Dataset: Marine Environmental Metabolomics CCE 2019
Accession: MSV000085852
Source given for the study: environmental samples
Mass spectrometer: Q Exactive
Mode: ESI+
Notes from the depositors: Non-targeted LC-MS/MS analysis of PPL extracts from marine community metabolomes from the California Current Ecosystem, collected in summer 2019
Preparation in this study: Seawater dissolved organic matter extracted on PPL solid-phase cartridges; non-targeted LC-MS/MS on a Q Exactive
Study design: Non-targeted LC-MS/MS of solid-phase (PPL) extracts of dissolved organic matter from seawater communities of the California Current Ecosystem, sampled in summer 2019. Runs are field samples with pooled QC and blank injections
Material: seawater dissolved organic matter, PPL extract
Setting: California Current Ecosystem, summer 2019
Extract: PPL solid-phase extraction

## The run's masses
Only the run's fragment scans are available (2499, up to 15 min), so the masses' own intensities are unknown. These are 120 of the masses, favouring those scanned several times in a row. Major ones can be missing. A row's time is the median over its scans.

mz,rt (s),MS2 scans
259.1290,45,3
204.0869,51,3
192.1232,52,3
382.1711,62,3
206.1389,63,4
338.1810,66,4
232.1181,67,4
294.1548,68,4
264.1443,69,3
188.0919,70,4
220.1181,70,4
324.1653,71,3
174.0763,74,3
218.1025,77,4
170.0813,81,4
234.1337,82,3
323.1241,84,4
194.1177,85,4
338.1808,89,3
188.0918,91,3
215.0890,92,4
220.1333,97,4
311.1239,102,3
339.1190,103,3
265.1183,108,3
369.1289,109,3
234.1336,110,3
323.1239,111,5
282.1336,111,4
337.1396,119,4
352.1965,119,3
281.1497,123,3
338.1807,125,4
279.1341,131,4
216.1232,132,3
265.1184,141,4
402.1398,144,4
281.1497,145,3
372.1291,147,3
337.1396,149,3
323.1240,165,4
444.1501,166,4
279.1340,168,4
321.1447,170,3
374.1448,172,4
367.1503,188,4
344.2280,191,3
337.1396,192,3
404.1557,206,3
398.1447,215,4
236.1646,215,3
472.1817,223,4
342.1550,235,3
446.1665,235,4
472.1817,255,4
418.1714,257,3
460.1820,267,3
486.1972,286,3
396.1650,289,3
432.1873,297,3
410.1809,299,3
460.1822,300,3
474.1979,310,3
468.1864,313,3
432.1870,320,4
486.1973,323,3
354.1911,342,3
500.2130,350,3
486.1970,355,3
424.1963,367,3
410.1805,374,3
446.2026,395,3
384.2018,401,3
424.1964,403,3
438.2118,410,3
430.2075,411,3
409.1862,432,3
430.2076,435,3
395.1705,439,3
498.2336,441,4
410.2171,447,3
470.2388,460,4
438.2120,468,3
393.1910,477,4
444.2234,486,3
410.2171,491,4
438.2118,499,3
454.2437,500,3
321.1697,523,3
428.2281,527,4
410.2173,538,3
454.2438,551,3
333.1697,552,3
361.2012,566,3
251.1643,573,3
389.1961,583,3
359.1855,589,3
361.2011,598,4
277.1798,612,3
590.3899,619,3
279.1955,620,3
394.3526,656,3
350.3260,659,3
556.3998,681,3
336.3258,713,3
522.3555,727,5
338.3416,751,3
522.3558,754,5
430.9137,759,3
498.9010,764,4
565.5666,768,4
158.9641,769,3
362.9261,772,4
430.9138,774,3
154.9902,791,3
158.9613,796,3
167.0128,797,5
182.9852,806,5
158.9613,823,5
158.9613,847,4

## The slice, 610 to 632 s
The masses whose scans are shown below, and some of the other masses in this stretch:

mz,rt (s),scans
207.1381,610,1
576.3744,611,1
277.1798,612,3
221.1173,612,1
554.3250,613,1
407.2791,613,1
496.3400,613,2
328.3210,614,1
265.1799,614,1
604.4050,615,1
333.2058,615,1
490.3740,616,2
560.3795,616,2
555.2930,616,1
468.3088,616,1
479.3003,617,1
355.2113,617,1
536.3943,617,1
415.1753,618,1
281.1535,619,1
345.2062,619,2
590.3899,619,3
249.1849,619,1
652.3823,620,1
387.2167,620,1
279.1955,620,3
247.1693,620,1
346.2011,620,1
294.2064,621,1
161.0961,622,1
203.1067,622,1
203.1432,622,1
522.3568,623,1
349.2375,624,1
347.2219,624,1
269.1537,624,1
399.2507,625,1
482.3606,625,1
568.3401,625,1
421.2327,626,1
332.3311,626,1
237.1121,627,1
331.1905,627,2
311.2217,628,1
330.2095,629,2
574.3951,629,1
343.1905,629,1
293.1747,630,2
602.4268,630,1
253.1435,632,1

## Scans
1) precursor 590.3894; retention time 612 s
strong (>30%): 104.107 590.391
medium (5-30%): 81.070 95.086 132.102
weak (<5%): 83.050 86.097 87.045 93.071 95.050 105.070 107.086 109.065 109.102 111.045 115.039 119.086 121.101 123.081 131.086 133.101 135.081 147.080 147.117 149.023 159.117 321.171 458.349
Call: Candidate ion formulas, none certain: C30H56NO10+, score 0.75. Assuming C30H56NO10+: assigned ions: 458.349 C25H48NO6+, 321.171 C18H25O5+, 159.117 C12H15+, 149.023 C8H5O3+, 147.117 C11H15+, 147.080 C10H11O+, 135.081 C9H11O+, 133.101 C10H13+, 131.086 C10H11+, 123.081 C8H11O+, 121.101 C9H13+, 119.086 C9H11+, 115.039 C5H7O3+, 111.045 C6H7O2+, 109.102 C8H13+, 109.065 C7H9O+, 107.086 C8H11+, 105.070 C8H9+, 95.086 C7H11+, 95.050 C6H7O+, 93.071 C7H9+, 87.045 C4H7O2+, 83.050 C5H7O+, 81.070 C6H9+.

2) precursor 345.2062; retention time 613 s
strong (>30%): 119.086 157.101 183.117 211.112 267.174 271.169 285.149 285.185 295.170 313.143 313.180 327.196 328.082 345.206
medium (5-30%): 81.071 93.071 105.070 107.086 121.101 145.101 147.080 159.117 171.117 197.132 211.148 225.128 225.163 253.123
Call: Ion formula C21H29O4+; adduct and structure open. Confidence 1.00.
Annotated peaks:
  81.071: C6H9+
  93.071: C7H9+
  105.070: C8H9+
  107.086: C8H11+
  119.086: C9H11+
  121.101: C9H13+
  145.101: C11H13+
  147.080: C10H11O+
  157.101: C12H13+
  159.117: C12H15+
  171.117: C13H15+
  183.117: C14H15+
  197.132: C15H17+
  211.112: C15H15O+
  211.148: C16H19+
  225.128: C16H17O+
  267.174: C19H23O+ loss of C2H6O3
  271.169: C18H23O2+ loss of C3H6O2
  285.149: C18H21O3+ loss of C3H8O
  285.185: C19H25O2+ loss of C2H4O2
  295.170: C20H23O2+
  313.180: C20H25O3+ loss of CH4O
  327.196: C21H27O3+ loss of H2O
  345.206: C21H29O4+ precursor

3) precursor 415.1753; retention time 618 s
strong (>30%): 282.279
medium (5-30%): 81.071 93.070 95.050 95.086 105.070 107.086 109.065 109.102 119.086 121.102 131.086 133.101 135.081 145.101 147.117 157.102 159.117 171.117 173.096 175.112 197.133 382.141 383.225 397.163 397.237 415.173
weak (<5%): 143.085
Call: Ion formula probably C23H27O7+. This scan alone may not settle the call. Some main peaks are unassigned, so the spectrum may be mixed.

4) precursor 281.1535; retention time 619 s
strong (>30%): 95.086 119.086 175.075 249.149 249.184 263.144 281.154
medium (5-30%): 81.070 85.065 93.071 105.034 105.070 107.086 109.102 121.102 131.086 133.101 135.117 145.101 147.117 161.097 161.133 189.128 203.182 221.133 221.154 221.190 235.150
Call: Ion C19H21O2+, likely [M+H]+ of C19H20O2; structure open. Confidence 0.81.
Annotated peaks:
  81.070: C6H9+
  85.065: C5H9O+
  93.071: C7H9+
  95.086: C7H11+
  105.034: C7H5O+
  105.070: C8H9+
  107.086: C8H11+
  109.102: C8H13+
  119.086: C9H11+
  121.102: C9H13+
  131.086: C10H11+
  133.101: C10H13+
  135.117: C10H15+
  145.101: C11H13+
  147.117: C11H15+
  161.097: C11H13O+
  161.133: C12H17+
  175.075: C11H11O2+
  189.128: C13H17O+ loss of C6H4O
  221.133: C17H17+ loss of C2H4O2
  263.144: C19H19O+ loss of H2O
  281.154: C19H21O2+ precursor

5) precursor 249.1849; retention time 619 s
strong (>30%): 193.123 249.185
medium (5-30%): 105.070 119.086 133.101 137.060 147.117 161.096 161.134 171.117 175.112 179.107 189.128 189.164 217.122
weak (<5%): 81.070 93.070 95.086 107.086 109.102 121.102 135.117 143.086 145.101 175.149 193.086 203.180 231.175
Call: Ion formula C16H25O2+; adduct and structure open. Confidence 1.00.
Annotated peaks:
  81.070: C6H9+
  93.070: C7H9+
  95.086: C7H11+
  105.070: C8H9+
  107.086: C8H11+
  109.102: C8H13+
  119.086: C9H11+
  121.102: C9H13+
  133.101: C10H13+
  135.117: C10H15+
  137.060: C8H9O2+
  145.101: C11H13+
  147.117: C11H15+
  161.096: C11H13O+ loss of C5H12O
  161.134: C12H17+ loss of C4H8O2
  171.117: C13H15+
  175.112: C12H15O+ loss of C4H10O
  175.149: C13H19+ loss of C3H6O2
  179.107: C11H15O2+ loss of C5H10
  189.128: C13H17O+ loss of C3H8O
  189.164: C14H21+ loss of C2H4O2
  193.123: C12H17O2+ loss of C4H8
  203.180: C15H23+ loss of CH2O2
  231.175: C16H23O+ loss of H2O
  249.185: C16H25O2+ precursor

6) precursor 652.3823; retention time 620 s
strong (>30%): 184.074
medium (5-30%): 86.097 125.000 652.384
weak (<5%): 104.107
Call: Ion formula probably C31H59NO11P+.
Annotated peaks:
  86.097: C5H12N+
  125.000: C2H6O4P+
  184.074: C5H15NO4P+
  652.384: C31H59NO11P+ precursor

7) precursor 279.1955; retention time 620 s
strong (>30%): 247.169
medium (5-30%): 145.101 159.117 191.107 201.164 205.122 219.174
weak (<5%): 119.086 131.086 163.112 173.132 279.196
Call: Ion formula C17H27O3+; adduct and structure open. Confidence 1.00.
Annotated peaks:
  131.086: C10H11+
  145.101: C11H13+
  159.117: C12H15+
  191.107: C12H15O2+ loss of C5H12O
  201.164: C15H21+ loss of C2H6O3
  205.122: C13H17O2+ loss of C4H10O
  219.174: C15H23O+ loss of C2H4O2
  247.169: C16H23O2+ loss of CH4O
  279.196: C17H27O3+ precursor

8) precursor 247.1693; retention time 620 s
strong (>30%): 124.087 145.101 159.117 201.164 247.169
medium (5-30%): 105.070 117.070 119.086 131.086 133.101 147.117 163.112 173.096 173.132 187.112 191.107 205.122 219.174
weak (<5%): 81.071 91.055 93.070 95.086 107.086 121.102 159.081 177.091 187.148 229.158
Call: Ion formula C16H23O2+; adduct and structure open. Confidence 1.00.
Annotated peaks:
  81.071: C6H9+
  91.055: C7H7+
  93.070: C7H9+
  95.086: C7H11+
  105.070: C8H9+
  107.086: C8H11+
  117.070: C9H9+
  119.086: C9H11+
  121.102: C9H13+
  131.086: C10H11+
  133.101: C10H13+
  145.101: C11H13+
  147.117: C11H15+
  159.081: C11H11O+ loss of C5H12O
  159.117: C12H15+ loss of C4H8O2
  163.112: C11H15O+ loss of C5H8O
  173.096: C12H13O+ loss of C4H10O
  173.132: C13H17+ loss of C3H6O2
  177.091: C11H13O2+ loss of C5H10
  187.112: C13H15O+ loss of C3H8O
  187.148: C14H19+ loss of C2H4O2
  191.107: C12H15O2+ loss of C4H8
  201.164: C15H21+ loss of CH2O2
  205.122: C13H17O2+ loss of C3H6
  219.174: C15H23O+ loss of CO
  247.169: C16H23O2+ precursor

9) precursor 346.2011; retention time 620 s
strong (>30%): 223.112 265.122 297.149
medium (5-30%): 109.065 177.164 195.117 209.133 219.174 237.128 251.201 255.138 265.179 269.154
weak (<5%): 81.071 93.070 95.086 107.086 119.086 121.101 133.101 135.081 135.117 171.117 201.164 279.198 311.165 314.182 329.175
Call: Ion C20H28NO4+, likely [M+NH4]+ of C20H24O4; structure open. Confidence 0.98.
Annotated peaks:
  95.086: C7H11+
  107.086: C8H11+
  109.065: C7H9O+
  121.101: C9H13+
  177.164: C13H21+
  195.117: C15H15+
  209.133: C16H17+
  219.174: C15H23O+
  237.128: C17H17O+
  255.138: C17H19O2+ loss of C3H9NO2
  265.122: C18H17O2+
  269.154: C18H21O2+ loss of C2H7NO2
  297.149: C19H21O3+
  329.175: C20H25O4+ loss of NH3

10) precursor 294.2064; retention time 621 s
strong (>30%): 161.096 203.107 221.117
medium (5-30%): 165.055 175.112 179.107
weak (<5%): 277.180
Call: Ion formula C17H28NO3+; adduct and structure open. Confidence 1.00. Class: Benzene and substituted derivatives.
Annotated peaks:
  161.096: C11H13O+
  165.055: C9H9O3+
  175.112: C12H15O+
  179.107: C11H15O2+
  221.117: C13H17O3+ loss of C4H11N

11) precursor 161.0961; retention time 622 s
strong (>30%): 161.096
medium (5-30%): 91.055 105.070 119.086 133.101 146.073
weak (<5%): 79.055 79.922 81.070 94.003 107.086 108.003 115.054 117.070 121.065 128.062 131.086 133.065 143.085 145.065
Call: Ion formula C11H13O+; adduct and structure open. Confidence 1.00.
Annotated peaks:
  79.055: C6H7+ loss of C5H6O
  81.070: C6H9+ loss of C5H4O
  91.055: C7H7+ loss of C4H6O
  105.070: C8H9+ loss of C3H4O
  107.086: C8H11+ loss of C3H2O
  115.054: C9H7+ loss of C2H6O
  117.070: C9H9+ loss of C2H4O
  119.086: C9H11+ loss of C2H2O
  121.065: C8H9O+ loss of C3H4
  131.086: C10H11+ loss of CH2O
  133.065: C9H9O+ loss of C2H4
  133.101: C10H13+ loss of CO
  143.085: C11H11+ loss of H2O
  145.065: C10H9O+ loss of CH4
  146.073: C10H10O+•
  161.096: C11H13O+ precursor

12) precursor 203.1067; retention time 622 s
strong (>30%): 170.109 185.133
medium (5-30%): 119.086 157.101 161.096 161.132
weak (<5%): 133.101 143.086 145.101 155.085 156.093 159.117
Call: Ion formula C13H15O2+; adduct and structure open.

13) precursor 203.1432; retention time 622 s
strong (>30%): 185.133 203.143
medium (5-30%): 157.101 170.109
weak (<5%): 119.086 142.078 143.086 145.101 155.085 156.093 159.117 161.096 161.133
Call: Ion formula C14H19O+; adduct and structure open. Confidence 1.00.
Annotated peaks:
  119.086: C9H11+ loss of C5H8O
  143.086: C11H11+ loss of C3H8O
  157.101: C12H13+ loss of C2H6O
  159.117: C12H15+ loss of C2H4O
  161.096: C11H13O+ loss of C3H6
  161.133: C12H17+ loss of C2H2O
  170.109: C13H14+•
  185.133: C14H17+ loss of H2O
  203.143: C14H19O+ precursor

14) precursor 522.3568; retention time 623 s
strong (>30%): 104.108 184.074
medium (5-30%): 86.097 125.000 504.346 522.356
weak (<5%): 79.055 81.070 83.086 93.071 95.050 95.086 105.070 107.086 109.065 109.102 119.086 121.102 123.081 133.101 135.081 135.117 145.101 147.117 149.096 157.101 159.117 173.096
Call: lysophosphatidylcholine; LPC 18:1; C26H52NO7P; [M+H]+.
Annotated peaks:
  86.097: C5H12N+
  95.086: C7H11+
  104.108: C5H14NO+
  107.086: C8H11+
  121.102: C9H13+
  125.000: C2H6O4P+
  184.074: C5H15NO4P+
  504.346: C26H51NO6P+ loss of H2O
  522.356: C26H53NO7P+ precursor

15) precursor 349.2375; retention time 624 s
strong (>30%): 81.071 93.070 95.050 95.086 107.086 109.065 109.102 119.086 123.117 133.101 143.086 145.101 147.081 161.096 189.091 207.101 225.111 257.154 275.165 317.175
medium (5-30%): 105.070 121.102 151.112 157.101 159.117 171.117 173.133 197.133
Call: Ion formula C21H33O4+; adduct and structure open. Confidence 1.00.
Annotated peaks:
  81.071: C6H9+
  93.070: C7H9+
  95.050: C6H7O+
  95.086: C7H11+
  105.070: C8H9+
  107.086: C8H11+
  109.065: C7H9O+
  109.102: C8H13+
  119.086: C9H11+
  121.102: C9H13+
  123.117: C9H15+
  133.101: C10H13+
  143.086: C11H11+
  145.101: C11H13+
  147.081: C10H11O+
  151.112: C10H15O+
  157.101: C12H13+
  159.117: C12H15+
  161.096: C11H13O+
  171.117: C13H15+
  173.133: C13H17+
  189.091: C12H13O2+
  275.165: C17H23O3+ loss of C4H10O

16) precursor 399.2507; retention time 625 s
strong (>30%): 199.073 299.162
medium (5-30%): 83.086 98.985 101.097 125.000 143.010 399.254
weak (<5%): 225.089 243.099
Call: Neutral formula C18H39O7P ([M+H]+); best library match Tri(butoxyethyl)phosphate, SMILES CCCCOCCOP(=O)(OCCOCCCC)OCCOCCCC. Class: Organic acids and derivatives > Organic phosphoric acids and derivatives.
Annotated peaks:
  83.086: C6H11+
  98.985: H4O4P+
  101.097: C6H13O+
  125.000: C2H6O4P+
  143.010: C2H8O5P+
  199.073: C6H16O5P+
  225.089: C8H18O5P+
  243.099: C8H20O6P+
  299.162: C12H28O6P+
  399.254: C18H40O7P+ precursor

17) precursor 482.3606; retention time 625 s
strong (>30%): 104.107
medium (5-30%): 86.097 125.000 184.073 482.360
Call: Likely the lipid LPC O-16:0 (C24H52NO6P, [M+H]+). Confidence 0.84.
Annotated peaks:
  86.097: C5H12N+
  104.107: C5H14NO+
  125.000: C2H6O4P+
  184.073: C5H15NO4P+
  482.360: C24H53NO6P+ precursor

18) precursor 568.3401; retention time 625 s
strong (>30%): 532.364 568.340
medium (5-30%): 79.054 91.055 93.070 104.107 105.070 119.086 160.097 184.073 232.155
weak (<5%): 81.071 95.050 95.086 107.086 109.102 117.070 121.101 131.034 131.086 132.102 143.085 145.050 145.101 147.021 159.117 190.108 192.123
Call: Small ions: 160.097 C7H14NO3+, 119.086 C9H11+, 105.070 C8H9+, 104.107 C5H14NO+, 93.070 C7H9+, 91.055 C7H7+, 79.054 C6H7+.

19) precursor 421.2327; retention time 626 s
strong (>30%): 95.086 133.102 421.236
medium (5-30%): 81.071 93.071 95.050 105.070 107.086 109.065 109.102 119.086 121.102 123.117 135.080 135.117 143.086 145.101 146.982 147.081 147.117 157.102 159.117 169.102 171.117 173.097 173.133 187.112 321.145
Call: Comes out with scan 16, and the two masses fit one molecule, C18H39O7P, as [M+H]+ there and [M+Na]+ here. Likely Tri(butoxyethyl)phosphate, CCCCOCCOP(=O)(OCCOCCCC)OCCOCCCC (C18H39O7P, [M+Na]+). Confidence 0.72. Class: Organic phosphoric acids and derivatives. This scan alone may not settle the call.
Possible structures for C18H39O7P [M+Na]+ (probability):
  0.77 Tri(butoxyethyl)phosphate, CCCCOCCOP(=O)(OCCOCCCC)OCCOCCCC
  0.04 tris[2-(2-methylpropoxy)ethyl] phosphate, CC(C)COCCOP(=O)(OCCOCC(C)C)OCCOCC(C)C
  0.19 not listed
Annotated peaks:
  81.071: C6H9+
  93.071: C7H9+
  95.050: C6H7O+
  95.086: C7H11+
  105.070: C8H9+
  107.086: C8H11+
  109.065: C7H9O+
  109.102: C8H13+
  119.086: C9H11+
  121.102: C9H13+
  123.117: C9H15+
  133.102: C10H13+
  135.080: C9H11O+
  135.117: C10H15+
  143.086: C11H11+
  145.101: C11H13+
  146.982: C2H5NaO4P+
  147.081: C10H11O+
  147.117: C11H15+
  157.102: C12H13+
  159.117: C12H15+
  169.102: C13H13+
  171.117: C13H15+
  173.097: C12H13O+
  173.133: C13H17+
  187.112: C13H15O+
  321.145: C12H27NaO6P+
  421.236: C18H39NaO7P+ precursor

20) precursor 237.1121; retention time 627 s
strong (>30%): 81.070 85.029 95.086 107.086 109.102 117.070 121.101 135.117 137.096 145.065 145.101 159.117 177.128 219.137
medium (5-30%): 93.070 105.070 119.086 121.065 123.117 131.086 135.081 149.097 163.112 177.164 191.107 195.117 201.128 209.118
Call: Ion C13H17O4+, likely [M+H]+ of C13H16O4; structure open. Confidence 0.86.
Annotated peaks:
  81.070: C6H9+
  85.029: C4H5O2+
  93.070: C7H9+
  95.086: C7H11+
  105.070: C8H9+
  107.086: C8H11+
  109.102: C8H13+
  117.070: C9H9+
  119.086: C9H11+
  121.065: C8H9O+
  121.101: C9H13+
  123.117: C9H15+
  131.086: C10H11+
  135.081: C9H11O+
  135.117: C10H15+
  137.096: C9H13O+
  145.065: C10H9O+ loss of C3H8O3
  145.101: C11H13+ loss of C2H4O4
  149.097: C10H13O+ loss of C3H4O3
  159.117: C12H15+ loss of CH2O4
  163.112: C11H15O+ loss of C2H2O3
  191.107: C12H15O2+ loss of CH2O2
  209.118: C12H17O3+ loss of CO

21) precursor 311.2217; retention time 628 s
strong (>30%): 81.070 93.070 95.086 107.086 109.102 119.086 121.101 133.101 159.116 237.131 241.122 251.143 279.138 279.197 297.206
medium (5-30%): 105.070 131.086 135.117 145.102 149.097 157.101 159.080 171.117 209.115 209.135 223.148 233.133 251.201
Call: Ion formula C18H31O4+; adduct and structure open. Confidence 0.91.
Annotated peaks:
  81.070: C6H9+
  93.070: C7H9+
  95.086: C7H11+
  105.070: C8H9+
  107.086: C8H11+
  109.102: C8H13+
  119.086: C9H11+
  121.101: C9H13+
  131.086: C10H11+
  133.101: C10H13+
  135.117: C10H15+
  145.102: C11H13+
  149.097: C10H13O+
  157.101: C12H13+
  159.080: C11H11O+
  171.117: C13H15+
  223.148: C17H19+
  251.201: C16H27O2+ loss of C2H4O2
  279.197: C17H27O3+ loss of CH4O
  297.206: C17H29O4+ loss of CH2

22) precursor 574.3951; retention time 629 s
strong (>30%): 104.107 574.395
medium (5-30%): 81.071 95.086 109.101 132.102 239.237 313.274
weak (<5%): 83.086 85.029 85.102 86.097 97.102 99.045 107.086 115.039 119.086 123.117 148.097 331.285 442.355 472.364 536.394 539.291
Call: Candidate ion formulas, none certain: C30H56NO9+, score 0.80. Assuming C30H56NO9+: assigned product ions: 313.274 C19H37O3+, 239.237 C16H31O+, 115.039 C5H7O3+, 109.101 C8H13+, 95.086 C7H11+, 85.102 C6H13+, 83.086 C6H11+, 81.071 C6H9+.

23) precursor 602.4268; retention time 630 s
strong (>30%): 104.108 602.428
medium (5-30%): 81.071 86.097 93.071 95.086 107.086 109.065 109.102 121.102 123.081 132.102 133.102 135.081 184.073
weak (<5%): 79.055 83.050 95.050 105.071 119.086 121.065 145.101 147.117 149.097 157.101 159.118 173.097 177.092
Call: Candidate ion formulas, none certain: C32H60NO9+, score 0.71. Assuming C32H60NO9+: fragments: 177.092 C11H13O2+, 173.097 C12H13O+, 159.118 C12H15+, 157.101 C12H13+, 149.097 C10H13O+, 147.117 C11H15+, 145.101 C11H13+, 135.081 C9H11O+, 133.102 C10H13+, 123.081 C8H11O+, 121.102 C9H13+, 121.065 C8H9O+, 119.086 C9H11+, 109.102 C8H13+, 109.065 C7H9O+, 107.086 C8H11+, 105.071 C8H9+, 95.086 C7H11+, 95.050 C6H7O+, 93.071 C7H9+, 83.050 C5H7O+, 81.071 C6H9+, 79.055 C6H7+.

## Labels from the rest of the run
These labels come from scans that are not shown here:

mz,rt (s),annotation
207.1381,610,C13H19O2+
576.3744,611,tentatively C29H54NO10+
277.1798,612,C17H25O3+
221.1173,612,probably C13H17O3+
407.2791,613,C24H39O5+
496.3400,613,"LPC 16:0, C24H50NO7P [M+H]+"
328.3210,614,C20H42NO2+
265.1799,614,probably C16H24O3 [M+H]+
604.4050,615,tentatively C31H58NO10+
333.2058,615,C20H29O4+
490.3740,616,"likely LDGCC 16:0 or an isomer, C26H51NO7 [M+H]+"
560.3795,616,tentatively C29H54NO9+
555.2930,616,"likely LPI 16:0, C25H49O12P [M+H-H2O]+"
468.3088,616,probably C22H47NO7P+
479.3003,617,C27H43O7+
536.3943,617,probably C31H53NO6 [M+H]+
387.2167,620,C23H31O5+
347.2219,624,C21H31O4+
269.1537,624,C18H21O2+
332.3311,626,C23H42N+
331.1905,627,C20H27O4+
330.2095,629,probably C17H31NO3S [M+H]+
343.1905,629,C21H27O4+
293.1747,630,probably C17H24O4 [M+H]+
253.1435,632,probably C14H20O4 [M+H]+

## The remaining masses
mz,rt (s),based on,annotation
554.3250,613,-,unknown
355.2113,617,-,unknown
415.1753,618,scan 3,tentatively C23H27O7+ (the spectrum may be mixed)
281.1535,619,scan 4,probably C19H20O2 [M+H]+
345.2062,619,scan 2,C21H29O4+
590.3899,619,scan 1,unknown
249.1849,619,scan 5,C16H25O2+
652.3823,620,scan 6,tentatively C31H59NO11P+
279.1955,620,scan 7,C17H27O3+
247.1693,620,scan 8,C16H23O2+
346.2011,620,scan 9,probably C20H24O4 [M+NH4]+
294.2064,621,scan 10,C17H28NO3+
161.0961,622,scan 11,C11H13O+
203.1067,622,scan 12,probably C13H15O2+
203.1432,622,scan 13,C14H19O+
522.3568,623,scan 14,"LPC 18:1, C26H52NO7P [M+H]+"
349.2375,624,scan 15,C21H33O4+
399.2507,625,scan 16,"putatively Tri(butoxyethyl)phosphate, C18H39O7P [M+H]+, usually a lab contaminant"
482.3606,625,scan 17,"likely LPC O-16:0, C24H52NO6P [M+H]+"
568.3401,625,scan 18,unknown
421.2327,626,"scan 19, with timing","probably [M+Na]+ of the molecule that gives 399.2507 (putatively Tri(butoxyethyl)phosphate), usually a lab contaminant"
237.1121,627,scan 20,probably C13H16O4 [M+H]+
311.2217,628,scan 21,C18H31O4+
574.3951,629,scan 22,unknown
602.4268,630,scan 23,unknown

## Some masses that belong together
- At 625 s, 2 masses probably come from one molecule, putatively Tri(butoxyethyl)phosphate (C18H39O7P), usually a lab contaminant: 399.2507 [M+H]+ and 421.2327 [M+Na]+.